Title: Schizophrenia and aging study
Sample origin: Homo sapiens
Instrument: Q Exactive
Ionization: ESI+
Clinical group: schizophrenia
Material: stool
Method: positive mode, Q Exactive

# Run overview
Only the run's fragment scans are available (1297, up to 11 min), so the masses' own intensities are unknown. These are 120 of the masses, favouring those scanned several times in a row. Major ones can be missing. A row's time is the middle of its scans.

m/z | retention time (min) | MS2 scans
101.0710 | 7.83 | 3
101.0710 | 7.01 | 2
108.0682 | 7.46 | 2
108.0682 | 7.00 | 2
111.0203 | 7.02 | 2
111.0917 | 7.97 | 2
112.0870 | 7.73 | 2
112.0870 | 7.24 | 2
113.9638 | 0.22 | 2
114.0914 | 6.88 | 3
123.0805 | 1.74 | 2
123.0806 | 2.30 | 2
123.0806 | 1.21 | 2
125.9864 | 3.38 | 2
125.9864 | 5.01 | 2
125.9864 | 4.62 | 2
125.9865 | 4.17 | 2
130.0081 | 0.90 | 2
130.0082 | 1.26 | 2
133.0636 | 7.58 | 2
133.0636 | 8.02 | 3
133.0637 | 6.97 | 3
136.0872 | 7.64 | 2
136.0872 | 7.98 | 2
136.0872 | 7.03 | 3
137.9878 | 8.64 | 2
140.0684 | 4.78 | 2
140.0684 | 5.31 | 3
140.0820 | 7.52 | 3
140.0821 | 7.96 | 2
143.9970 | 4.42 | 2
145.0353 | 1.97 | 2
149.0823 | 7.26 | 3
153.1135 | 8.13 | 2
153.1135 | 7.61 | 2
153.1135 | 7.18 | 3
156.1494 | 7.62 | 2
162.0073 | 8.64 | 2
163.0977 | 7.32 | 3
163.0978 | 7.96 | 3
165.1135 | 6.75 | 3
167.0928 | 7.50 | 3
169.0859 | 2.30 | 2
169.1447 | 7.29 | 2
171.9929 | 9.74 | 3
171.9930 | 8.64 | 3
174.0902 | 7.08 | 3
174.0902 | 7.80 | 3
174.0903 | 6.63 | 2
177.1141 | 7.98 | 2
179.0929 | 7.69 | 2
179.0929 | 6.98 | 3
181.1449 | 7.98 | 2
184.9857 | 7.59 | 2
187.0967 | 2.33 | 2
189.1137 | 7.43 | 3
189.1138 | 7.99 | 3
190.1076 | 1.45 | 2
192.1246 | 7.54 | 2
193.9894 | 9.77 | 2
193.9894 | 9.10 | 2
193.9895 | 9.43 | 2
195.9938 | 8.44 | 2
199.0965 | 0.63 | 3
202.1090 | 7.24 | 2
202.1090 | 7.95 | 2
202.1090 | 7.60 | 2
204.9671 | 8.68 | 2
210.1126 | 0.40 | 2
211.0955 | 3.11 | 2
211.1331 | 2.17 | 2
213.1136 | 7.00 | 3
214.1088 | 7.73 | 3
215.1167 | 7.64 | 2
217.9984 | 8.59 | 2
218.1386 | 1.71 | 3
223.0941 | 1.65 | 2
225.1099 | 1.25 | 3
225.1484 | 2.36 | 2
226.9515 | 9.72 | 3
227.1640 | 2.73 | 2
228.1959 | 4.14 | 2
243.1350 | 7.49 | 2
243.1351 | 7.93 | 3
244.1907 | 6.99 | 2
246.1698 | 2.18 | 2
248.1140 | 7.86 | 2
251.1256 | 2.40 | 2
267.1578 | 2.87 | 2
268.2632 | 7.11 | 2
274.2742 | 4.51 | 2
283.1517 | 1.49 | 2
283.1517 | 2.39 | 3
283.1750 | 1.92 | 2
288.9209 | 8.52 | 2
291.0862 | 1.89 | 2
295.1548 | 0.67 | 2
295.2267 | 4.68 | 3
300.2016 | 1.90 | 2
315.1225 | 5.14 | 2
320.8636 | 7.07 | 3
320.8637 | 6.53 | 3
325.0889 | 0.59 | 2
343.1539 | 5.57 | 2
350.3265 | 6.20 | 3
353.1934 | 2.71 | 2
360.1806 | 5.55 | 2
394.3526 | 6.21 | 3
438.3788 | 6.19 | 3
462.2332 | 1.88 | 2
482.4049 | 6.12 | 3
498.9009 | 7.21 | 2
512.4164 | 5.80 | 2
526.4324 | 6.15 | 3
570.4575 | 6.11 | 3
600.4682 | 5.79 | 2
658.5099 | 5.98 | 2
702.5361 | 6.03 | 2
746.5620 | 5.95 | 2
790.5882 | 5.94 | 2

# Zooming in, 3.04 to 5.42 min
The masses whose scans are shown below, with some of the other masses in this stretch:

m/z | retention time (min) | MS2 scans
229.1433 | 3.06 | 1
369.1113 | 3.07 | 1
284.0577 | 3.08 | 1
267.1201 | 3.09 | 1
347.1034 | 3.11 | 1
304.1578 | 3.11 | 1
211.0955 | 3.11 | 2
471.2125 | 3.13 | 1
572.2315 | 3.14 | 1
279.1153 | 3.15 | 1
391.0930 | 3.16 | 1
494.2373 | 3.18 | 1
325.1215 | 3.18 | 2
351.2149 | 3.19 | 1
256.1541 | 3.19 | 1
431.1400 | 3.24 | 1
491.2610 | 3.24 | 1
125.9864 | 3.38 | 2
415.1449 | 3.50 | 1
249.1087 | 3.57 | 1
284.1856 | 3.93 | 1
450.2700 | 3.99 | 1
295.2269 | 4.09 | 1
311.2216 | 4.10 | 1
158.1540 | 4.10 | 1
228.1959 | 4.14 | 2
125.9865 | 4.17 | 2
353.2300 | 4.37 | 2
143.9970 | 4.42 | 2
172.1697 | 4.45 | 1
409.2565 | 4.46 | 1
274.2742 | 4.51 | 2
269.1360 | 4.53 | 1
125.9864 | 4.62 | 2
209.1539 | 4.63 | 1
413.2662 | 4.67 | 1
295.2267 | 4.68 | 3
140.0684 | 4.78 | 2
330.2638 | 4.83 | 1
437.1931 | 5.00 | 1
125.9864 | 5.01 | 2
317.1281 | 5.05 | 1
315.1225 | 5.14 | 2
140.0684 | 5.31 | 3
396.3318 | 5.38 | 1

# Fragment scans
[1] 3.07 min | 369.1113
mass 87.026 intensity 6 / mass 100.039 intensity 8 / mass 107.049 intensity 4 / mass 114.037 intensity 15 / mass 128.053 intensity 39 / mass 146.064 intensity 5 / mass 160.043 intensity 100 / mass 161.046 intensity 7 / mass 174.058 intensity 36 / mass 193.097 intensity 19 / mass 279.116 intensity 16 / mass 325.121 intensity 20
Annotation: [M+H]+ of C16H20N2O6S; best candidate, uncertain: Penicilloic V Acid, CC1(C)SC(C(NC(=O)COc2ccccc2)C(=O)O)NC1C(=O)O. (p = 0.68). Class: Carboxylic acids and derivatives.
Structure candidates for C16H20N2O6S [M+H]+, most likely first: Penicilloic V Acid, CC1(C)SC(C(NC(=O)COc2ccccc2)C(=O)O)NC1C(=O)O (68%); not listed (32%)
Assigned peaks: 87.026 C4H7S+; 100.039 C4H6NO2+; 107.049 C7H7O+; 114.037 C5H8NS+; 128.053 C6H10NS+; 146.064 C6H12NOS+; 160.043 C6H10NO2S+; 174.058 C7H12NO2S+; 193.097 C10H13N2O2+; 279.116 C14H19N2O2S+; 325.121 C15H21N2O4S+

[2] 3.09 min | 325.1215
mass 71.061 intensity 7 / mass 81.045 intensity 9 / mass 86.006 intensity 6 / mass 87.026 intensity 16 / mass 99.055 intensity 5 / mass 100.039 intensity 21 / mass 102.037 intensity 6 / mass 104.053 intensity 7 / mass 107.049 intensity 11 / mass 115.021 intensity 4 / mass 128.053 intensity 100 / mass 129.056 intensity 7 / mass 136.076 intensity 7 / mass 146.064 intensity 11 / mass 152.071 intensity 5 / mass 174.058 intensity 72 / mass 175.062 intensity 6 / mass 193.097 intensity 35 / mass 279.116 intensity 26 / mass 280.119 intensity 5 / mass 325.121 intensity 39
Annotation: Ion formula C15H21N2O4S+; adduct and structure open. (p = 1.00). Class: Carboxylic acids and derivatives.
Assigned peaks: 71.061 C3H7N2+; 81.045 C4H5N2+; 86.006 C3H4NS+; 87.026 C4H7S+; 99.055 C4H7N2O+; 100.039 C4H6NO2+; 102.037 C4H8NS+; 104.053 C4H10NS+; 107.049 C7H7O+; 115.021 C5H7OS+; 128.053 C6H10NS+; 136.076 C8H10NO+; 146.064 C6H12NOS+; 152.071 C8H10NO2+; 174.058 C7H12NO2S+; 193.097 C10H13N2O2+; 279.116 C14H19N2O2S+; 325.121 C15H21N2O4S+ (precursor)

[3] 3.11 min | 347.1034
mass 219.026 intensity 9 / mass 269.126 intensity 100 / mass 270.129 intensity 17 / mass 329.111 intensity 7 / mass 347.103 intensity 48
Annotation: Best ion formula, uncertain: C15H20N2NaO4S+. (p = 0.66).
Assigned peaks: 269.126 C14H18N2NaO2+; 347.103 C15H20N2NaO4S+ (precursor)

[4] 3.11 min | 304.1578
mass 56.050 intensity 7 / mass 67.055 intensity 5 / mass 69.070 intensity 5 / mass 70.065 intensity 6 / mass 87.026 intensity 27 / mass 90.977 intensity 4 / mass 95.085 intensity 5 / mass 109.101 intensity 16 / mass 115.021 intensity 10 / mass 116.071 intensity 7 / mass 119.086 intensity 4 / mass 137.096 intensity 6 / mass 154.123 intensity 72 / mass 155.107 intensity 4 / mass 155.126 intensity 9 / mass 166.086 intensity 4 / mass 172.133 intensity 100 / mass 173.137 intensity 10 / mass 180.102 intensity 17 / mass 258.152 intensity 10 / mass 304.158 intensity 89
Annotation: Best formula C14H25NO4S as [M+H]+; not identified further.
Assigned peaks: 56.050 C3H6N+; 67.055 C5H7+; 69.070 C5H9+; 70.065 C4H8N+; 87.026 C4H7S+; 95.085 C7H11+; 109.101 C8H13+; 115.021 C5H7OS+; 116.071 C5H10NO2+; 119.086 C9H11+; 137.096 C9H13O+; 154.123 C9H16NO+; 155.107 C9H15O2+; 166.086 C9H12NO2+; 172.133 C9H18NO2+; 180.102 C10H14NO2+; 258.152 C13H24NO2S+; 304.158 C14H26NO4S+ (precursor)

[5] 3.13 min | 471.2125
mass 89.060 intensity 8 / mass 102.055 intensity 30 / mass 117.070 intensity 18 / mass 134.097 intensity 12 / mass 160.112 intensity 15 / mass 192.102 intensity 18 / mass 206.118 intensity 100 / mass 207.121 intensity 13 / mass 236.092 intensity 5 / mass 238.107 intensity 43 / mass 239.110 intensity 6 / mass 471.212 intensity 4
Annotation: [M+H]+ of C25H30N2O7; probably moexiprilat, COc1cc2c(cc1OC)CN(C(=O)C(C)NC(CCc1ccccc1)C(=O)O)C(C(=O)O)C2 or a near isomer. (p = 0.83). Class: Carboxylic acids and derivatives.
Assigned peaks: 102.055 C4H8NO2+; 117.070 C9H9+; 134.097 C9H12N+; 160.112 C11H14N+; 192.102 C11H14NO2+; 206.118 C12H16NO2+; 236.092 C12H14NO4+; 238.107 C12H16NO4+; 471.212 C25H31N2O7+ (precursor)

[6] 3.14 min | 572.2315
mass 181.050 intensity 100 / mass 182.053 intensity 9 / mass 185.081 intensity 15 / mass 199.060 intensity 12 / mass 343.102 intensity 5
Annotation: Likely formula C26H34O13 ([M+NH4]+, ion C26H38NO13+). (p = 0.96). Class: Tannins.
Structure candidates for C26H34O13 [M+NH4]+, most likely first: COc1cc(C(=O)OCC2OC(Oc3c(OC)cc(CCCO)cc3OC)C(O)C(O)C2O)cc(OC)c1O (in silico) (8%); COc1cc(C(=O)OCC2OC(Oc3c(OC)cc(CC(C)O)cc3OC)C(O)C(O)C2O)cc(OC)c1O (in silico) (3%); not listed (89%)
Assigned peaks: 181.050 C9H9O4+; 185.081 C9H13O4+; 199.060 C9H11O5+; 343.102 C15H19O9+

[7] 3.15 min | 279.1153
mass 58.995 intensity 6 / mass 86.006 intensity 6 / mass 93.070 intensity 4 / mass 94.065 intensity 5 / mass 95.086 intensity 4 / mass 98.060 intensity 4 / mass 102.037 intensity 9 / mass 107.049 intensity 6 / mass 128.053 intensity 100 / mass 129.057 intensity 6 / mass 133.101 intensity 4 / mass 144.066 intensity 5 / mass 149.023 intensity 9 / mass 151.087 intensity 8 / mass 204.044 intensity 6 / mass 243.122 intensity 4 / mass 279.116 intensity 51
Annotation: By mass alone: 151.087 C8H11N2O+, 107.049 C7H7O+, 94.065 C6H8N+.

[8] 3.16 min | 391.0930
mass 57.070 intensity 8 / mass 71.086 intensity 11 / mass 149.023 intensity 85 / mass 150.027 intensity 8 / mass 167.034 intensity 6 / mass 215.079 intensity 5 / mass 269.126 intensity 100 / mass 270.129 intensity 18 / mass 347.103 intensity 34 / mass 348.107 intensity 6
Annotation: Losses from the precursor: CO2 to 347.103. By mass alone: 71.086 C5H11+, 57.070 C4H9+.

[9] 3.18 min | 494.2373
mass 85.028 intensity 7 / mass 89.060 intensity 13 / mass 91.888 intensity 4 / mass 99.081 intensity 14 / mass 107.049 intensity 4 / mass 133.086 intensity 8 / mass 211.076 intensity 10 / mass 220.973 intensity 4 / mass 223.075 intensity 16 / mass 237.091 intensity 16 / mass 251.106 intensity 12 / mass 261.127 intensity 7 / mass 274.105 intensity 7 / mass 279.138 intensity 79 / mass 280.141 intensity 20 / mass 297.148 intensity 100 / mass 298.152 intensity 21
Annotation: Likely formula C25H32O9 ([M+NH4]+, ion C25H36NO9+). (p = 0.98).
Assigned peaks: 85.028 C4H5O2+; 89.060 C4H9O2+; 99.081 C6H11O+; 107.049 C7H7O+; 133.086 C6H13O3+; 211.076 C14H11O2+; 223.075 C15H11O2+; 237.091 C16H13O2+; 251.106 C17H15O2+; 261.127 C19H17O+; 297.148 C19H21O3+

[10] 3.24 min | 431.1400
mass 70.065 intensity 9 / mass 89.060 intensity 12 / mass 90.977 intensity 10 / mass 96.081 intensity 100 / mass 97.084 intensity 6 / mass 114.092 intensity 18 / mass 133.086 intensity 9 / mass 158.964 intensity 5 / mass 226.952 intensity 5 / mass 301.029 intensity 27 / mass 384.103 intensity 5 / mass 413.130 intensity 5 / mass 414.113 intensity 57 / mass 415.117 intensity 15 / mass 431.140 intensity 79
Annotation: Likely formula C17H20F6N2O4 ([M+H]+, ion C17H21F6N2O4+). (p = 0.78).
Structure candidates for C17H20F6N2O4 [M+H]+, most likely first: O=C(NCC1NCCCC1O)c1cc(OCC(F)(F)F)ccc1OCC(F)(F)F (in silico) (15%); O=C(NCC1CC(O)CCN1)c1cc(OCC(F)(F)F)ccc1OCC(F)(F)F (in silico) (3%); not listed (82%)
Assigned peaks: 70.065 C4H8N+; 96.081 C6H10N+; 114.092 C6H12NO+; 301.029 C11H7F6O3+; 384.103 C16H16F6NO3+; 413.130 C17H19F6N2O3+; 414.113 C17H18F6NO4+; 431.140 C17H21F6N2O4+ (precursor)

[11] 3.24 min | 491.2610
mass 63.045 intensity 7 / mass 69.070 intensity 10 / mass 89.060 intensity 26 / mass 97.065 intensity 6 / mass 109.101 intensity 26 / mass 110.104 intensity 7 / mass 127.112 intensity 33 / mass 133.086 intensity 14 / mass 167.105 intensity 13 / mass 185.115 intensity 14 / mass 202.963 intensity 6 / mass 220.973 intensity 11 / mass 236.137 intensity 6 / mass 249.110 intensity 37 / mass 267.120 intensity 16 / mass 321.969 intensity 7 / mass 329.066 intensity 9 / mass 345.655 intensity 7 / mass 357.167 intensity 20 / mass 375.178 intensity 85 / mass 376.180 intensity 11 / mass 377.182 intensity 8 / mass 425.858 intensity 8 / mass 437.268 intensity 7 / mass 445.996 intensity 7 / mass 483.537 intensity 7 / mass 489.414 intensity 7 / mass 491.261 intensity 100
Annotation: Best ion formula, uncertain: C25H40NaO8+. (p = 0.59).
Assigned peaks: 63.045 C2H7O2+; 69.070 C5H9+; 89.060 C4H9O2+; 97.065 C6H9O+; 109.101 C8H13+; 127.112 C8H15O+; 133.086 C6H13O3+; 167.105 C8H16NaO2+; 185.115 C8H18NaO3+; 249.110 C12H18NaO4+; 267.120 C12H20NaO5+; 357.167 C19H26NaO5+; 375.178 C19H28NaO6+; 491.261 C25H40NaO8+ (precursor)

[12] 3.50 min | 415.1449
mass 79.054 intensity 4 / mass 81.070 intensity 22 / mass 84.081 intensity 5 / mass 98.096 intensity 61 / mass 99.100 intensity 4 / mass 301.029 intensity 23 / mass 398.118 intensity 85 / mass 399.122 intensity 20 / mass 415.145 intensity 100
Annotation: Level 2: flecainide | C17H20F6N2O3 | [M+H]+ | O=C(NCC1CCCCN1)c1cc(OCC(F)(F)F)ccc1OCC(F)(F)F No standard was run, so an isomer is possible.
Assigned peaks: 79.054 C6H7+; 81.070 C6H9+; 84.081 C5H10N+ tetrahydropyridinium (piperidine type); 98.096 C6H12N+ (piece *CC1CCCCN1); 301.029 C11H7F6O3+ (piece *C(=O)c1cc(OCC(F)(F)F)ccc1OCC(F)(F)F); 398.118 C17H18F6NO3+; 415.145 C17H21F6N2O3+ (precursor)

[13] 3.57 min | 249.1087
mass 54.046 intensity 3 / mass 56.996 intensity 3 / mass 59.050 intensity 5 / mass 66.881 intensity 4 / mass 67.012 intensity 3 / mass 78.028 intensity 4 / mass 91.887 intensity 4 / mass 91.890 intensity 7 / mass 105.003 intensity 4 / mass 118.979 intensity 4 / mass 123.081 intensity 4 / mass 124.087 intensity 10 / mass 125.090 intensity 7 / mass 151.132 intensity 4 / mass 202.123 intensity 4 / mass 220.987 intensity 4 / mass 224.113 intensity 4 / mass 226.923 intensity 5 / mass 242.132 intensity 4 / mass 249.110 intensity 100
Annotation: Best ion formula, uncertain: C12H18NaO4+. This scan alone may not settle the call.

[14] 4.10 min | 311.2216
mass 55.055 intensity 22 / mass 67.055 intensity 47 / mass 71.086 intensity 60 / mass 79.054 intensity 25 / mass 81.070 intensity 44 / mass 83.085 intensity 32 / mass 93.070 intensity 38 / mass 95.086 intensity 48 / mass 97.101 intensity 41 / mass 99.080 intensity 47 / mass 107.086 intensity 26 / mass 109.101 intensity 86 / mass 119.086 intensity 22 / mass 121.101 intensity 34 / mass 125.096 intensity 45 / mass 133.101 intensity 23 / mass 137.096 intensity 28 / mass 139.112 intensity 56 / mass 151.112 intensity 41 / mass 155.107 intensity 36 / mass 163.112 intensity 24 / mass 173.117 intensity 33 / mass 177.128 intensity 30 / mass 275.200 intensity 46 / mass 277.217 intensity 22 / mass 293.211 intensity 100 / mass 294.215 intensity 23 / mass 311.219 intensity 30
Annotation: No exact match. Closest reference: FA 18:3;O ([M+H]+ 295.2268), shifted by +15.9949 (+O). So [M+H]+ of C18H30O4. The formula is firmer than the structure.
Assigned peaks: 55.055 C4H7+; 67.055 C5H7+; 71.086 C5H11+; 79.054 C6H7+; 81.070 C6H9+; 83.085 C6H11+; 93.070 C7H9+; 95.086 C7H11+; 97.101 C7H13+; 99.080 C6H11O+; 107.086 C8H11+; 109.101 C8H13+; 119.086 C9H11+; 121.101 C9H13+; 125.096 C8H13O+; 133.101 C10H13+; 137.096 C9H13O+; 139.112 C9H15O+; 151.112 C10H15O+; 163.112 C11H15O+; 177.128 C12H17O+; 293.211 C18H29O3+; 311.219 C18H31O4+ (precursor)

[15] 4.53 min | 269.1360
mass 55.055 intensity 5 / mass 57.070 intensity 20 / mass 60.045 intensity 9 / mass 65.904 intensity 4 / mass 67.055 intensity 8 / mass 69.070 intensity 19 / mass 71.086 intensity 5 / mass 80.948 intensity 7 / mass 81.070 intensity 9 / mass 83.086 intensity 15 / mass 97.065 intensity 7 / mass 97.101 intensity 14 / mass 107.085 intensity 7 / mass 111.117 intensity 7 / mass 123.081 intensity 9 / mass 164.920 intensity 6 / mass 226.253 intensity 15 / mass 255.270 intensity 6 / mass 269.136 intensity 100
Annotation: By mass alone: 111.117 C8H15+, 107.085 C8H11+, 97.101 C7H13+, 97.065 C6H9O+, 83.086 C6H11+, 81.070 C6H9+, 71.086 C5H11+, 69.070 C5H9+, 67.055 C5H7+, 60.045 C2H6NO+, 57.070 C4H9+, 55.055 C4H7+.

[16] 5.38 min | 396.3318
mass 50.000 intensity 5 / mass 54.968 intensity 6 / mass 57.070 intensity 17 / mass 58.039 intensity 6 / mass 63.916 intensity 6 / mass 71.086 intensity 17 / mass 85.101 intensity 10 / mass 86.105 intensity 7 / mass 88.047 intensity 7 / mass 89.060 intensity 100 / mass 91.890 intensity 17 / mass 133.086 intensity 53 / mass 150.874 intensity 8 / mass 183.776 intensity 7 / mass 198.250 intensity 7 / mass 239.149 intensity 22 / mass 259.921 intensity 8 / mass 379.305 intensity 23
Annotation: Likely formula C20H42O6 ([M+NH4]+, ion C20H46NO6+). (p = 0.94).
Structure candidates for C20H42O6 [M+NH4]+, most likely first: 2-[2-[2-[2-(2-decoxyethoxy)ethoxy]ethoxy]ethoxy]ethanol, CCCCCCCCCCOCCOCCOCCOCCOCCO (52%); CCCCC(C)CCCCOCCOCCOCCOCCOCCO (6%); CCCCCCC(C)CCOCCOCCOCCOCCOCCO (5%); CC(C)CCCCCCCOCCOCCOCCOCCOCCO (4%); CCCCCC(C)CCCOCCOCCOCCOCCOCCO (4%); not listed (29%)
Assigned peaks: 57.070 C4H9+; 71.086 C5H11+; 85.101 C6H13+; 89.060 C4H9O2+; 133.086 C6H13O3+; 239.149 C10H23O6+; 379.305 C20H43O6+

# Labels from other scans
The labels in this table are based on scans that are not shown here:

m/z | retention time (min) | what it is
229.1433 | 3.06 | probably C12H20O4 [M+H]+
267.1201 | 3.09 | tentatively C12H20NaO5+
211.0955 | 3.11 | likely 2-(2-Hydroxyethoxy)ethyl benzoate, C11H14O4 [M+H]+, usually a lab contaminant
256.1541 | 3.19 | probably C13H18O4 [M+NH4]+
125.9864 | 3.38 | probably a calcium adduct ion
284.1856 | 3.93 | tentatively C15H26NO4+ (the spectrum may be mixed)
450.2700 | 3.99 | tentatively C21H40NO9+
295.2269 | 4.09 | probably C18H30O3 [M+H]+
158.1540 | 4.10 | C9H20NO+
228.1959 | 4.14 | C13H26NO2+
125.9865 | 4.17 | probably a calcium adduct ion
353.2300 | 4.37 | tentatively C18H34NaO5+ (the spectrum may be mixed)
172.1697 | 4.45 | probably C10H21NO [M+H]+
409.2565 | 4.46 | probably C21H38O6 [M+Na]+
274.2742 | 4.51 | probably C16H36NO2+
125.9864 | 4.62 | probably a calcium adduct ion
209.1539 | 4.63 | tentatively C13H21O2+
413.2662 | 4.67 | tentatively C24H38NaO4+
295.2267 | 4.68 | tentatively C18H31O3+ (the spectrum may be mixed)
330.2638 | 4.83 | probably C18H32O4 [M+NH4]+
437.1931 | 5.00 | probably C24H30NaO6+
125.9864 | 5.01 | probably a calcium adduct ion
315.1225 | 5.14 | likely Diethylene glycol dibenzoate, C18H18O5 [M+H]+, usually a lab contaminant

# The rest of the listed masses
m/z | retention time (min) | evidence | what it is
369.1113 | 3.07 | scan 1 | tentatively Penicilloic V Acid, C16H20N2O6S [M+H]+
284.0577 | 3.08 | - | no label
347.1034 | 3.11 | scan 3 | tentatively C15H20N2NaO4S+
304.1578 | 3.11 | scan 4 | probably C14H25NO4S [M+H]+
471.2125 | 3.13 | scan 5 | likely moexiprilat or an isomer, C25H30N2O7 [M+H]+
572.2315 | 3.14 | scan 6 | probably C26H34O13 [M+NH4]+
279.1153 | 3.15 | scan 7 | no label
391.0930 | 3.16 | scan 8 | no label
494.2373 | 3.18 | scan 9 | probably C25H32O9 [M+NH4]+
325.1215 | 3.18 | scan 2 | C15H21N2O4S+
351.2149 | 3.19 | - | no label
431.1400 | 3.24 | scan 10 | probably C17H20F6N2O4 [M+H]+
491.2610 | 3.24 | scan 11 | tentatively C25H40NaO8+
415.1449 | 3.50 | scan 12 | putatively flecainide, C17H20F6N2O3 [M+H]+
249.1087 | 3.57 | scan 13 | tentatively C12H18NaO4+
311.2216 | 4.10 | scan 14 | probably C18H30O4 [M+H]+
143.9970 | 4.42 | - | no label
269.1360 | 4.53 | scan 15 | no label
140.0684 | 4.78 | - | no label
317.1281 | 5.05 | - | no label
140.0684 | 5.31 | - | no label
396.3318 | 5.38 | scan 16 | probably C20H42O6 [M+NH4]+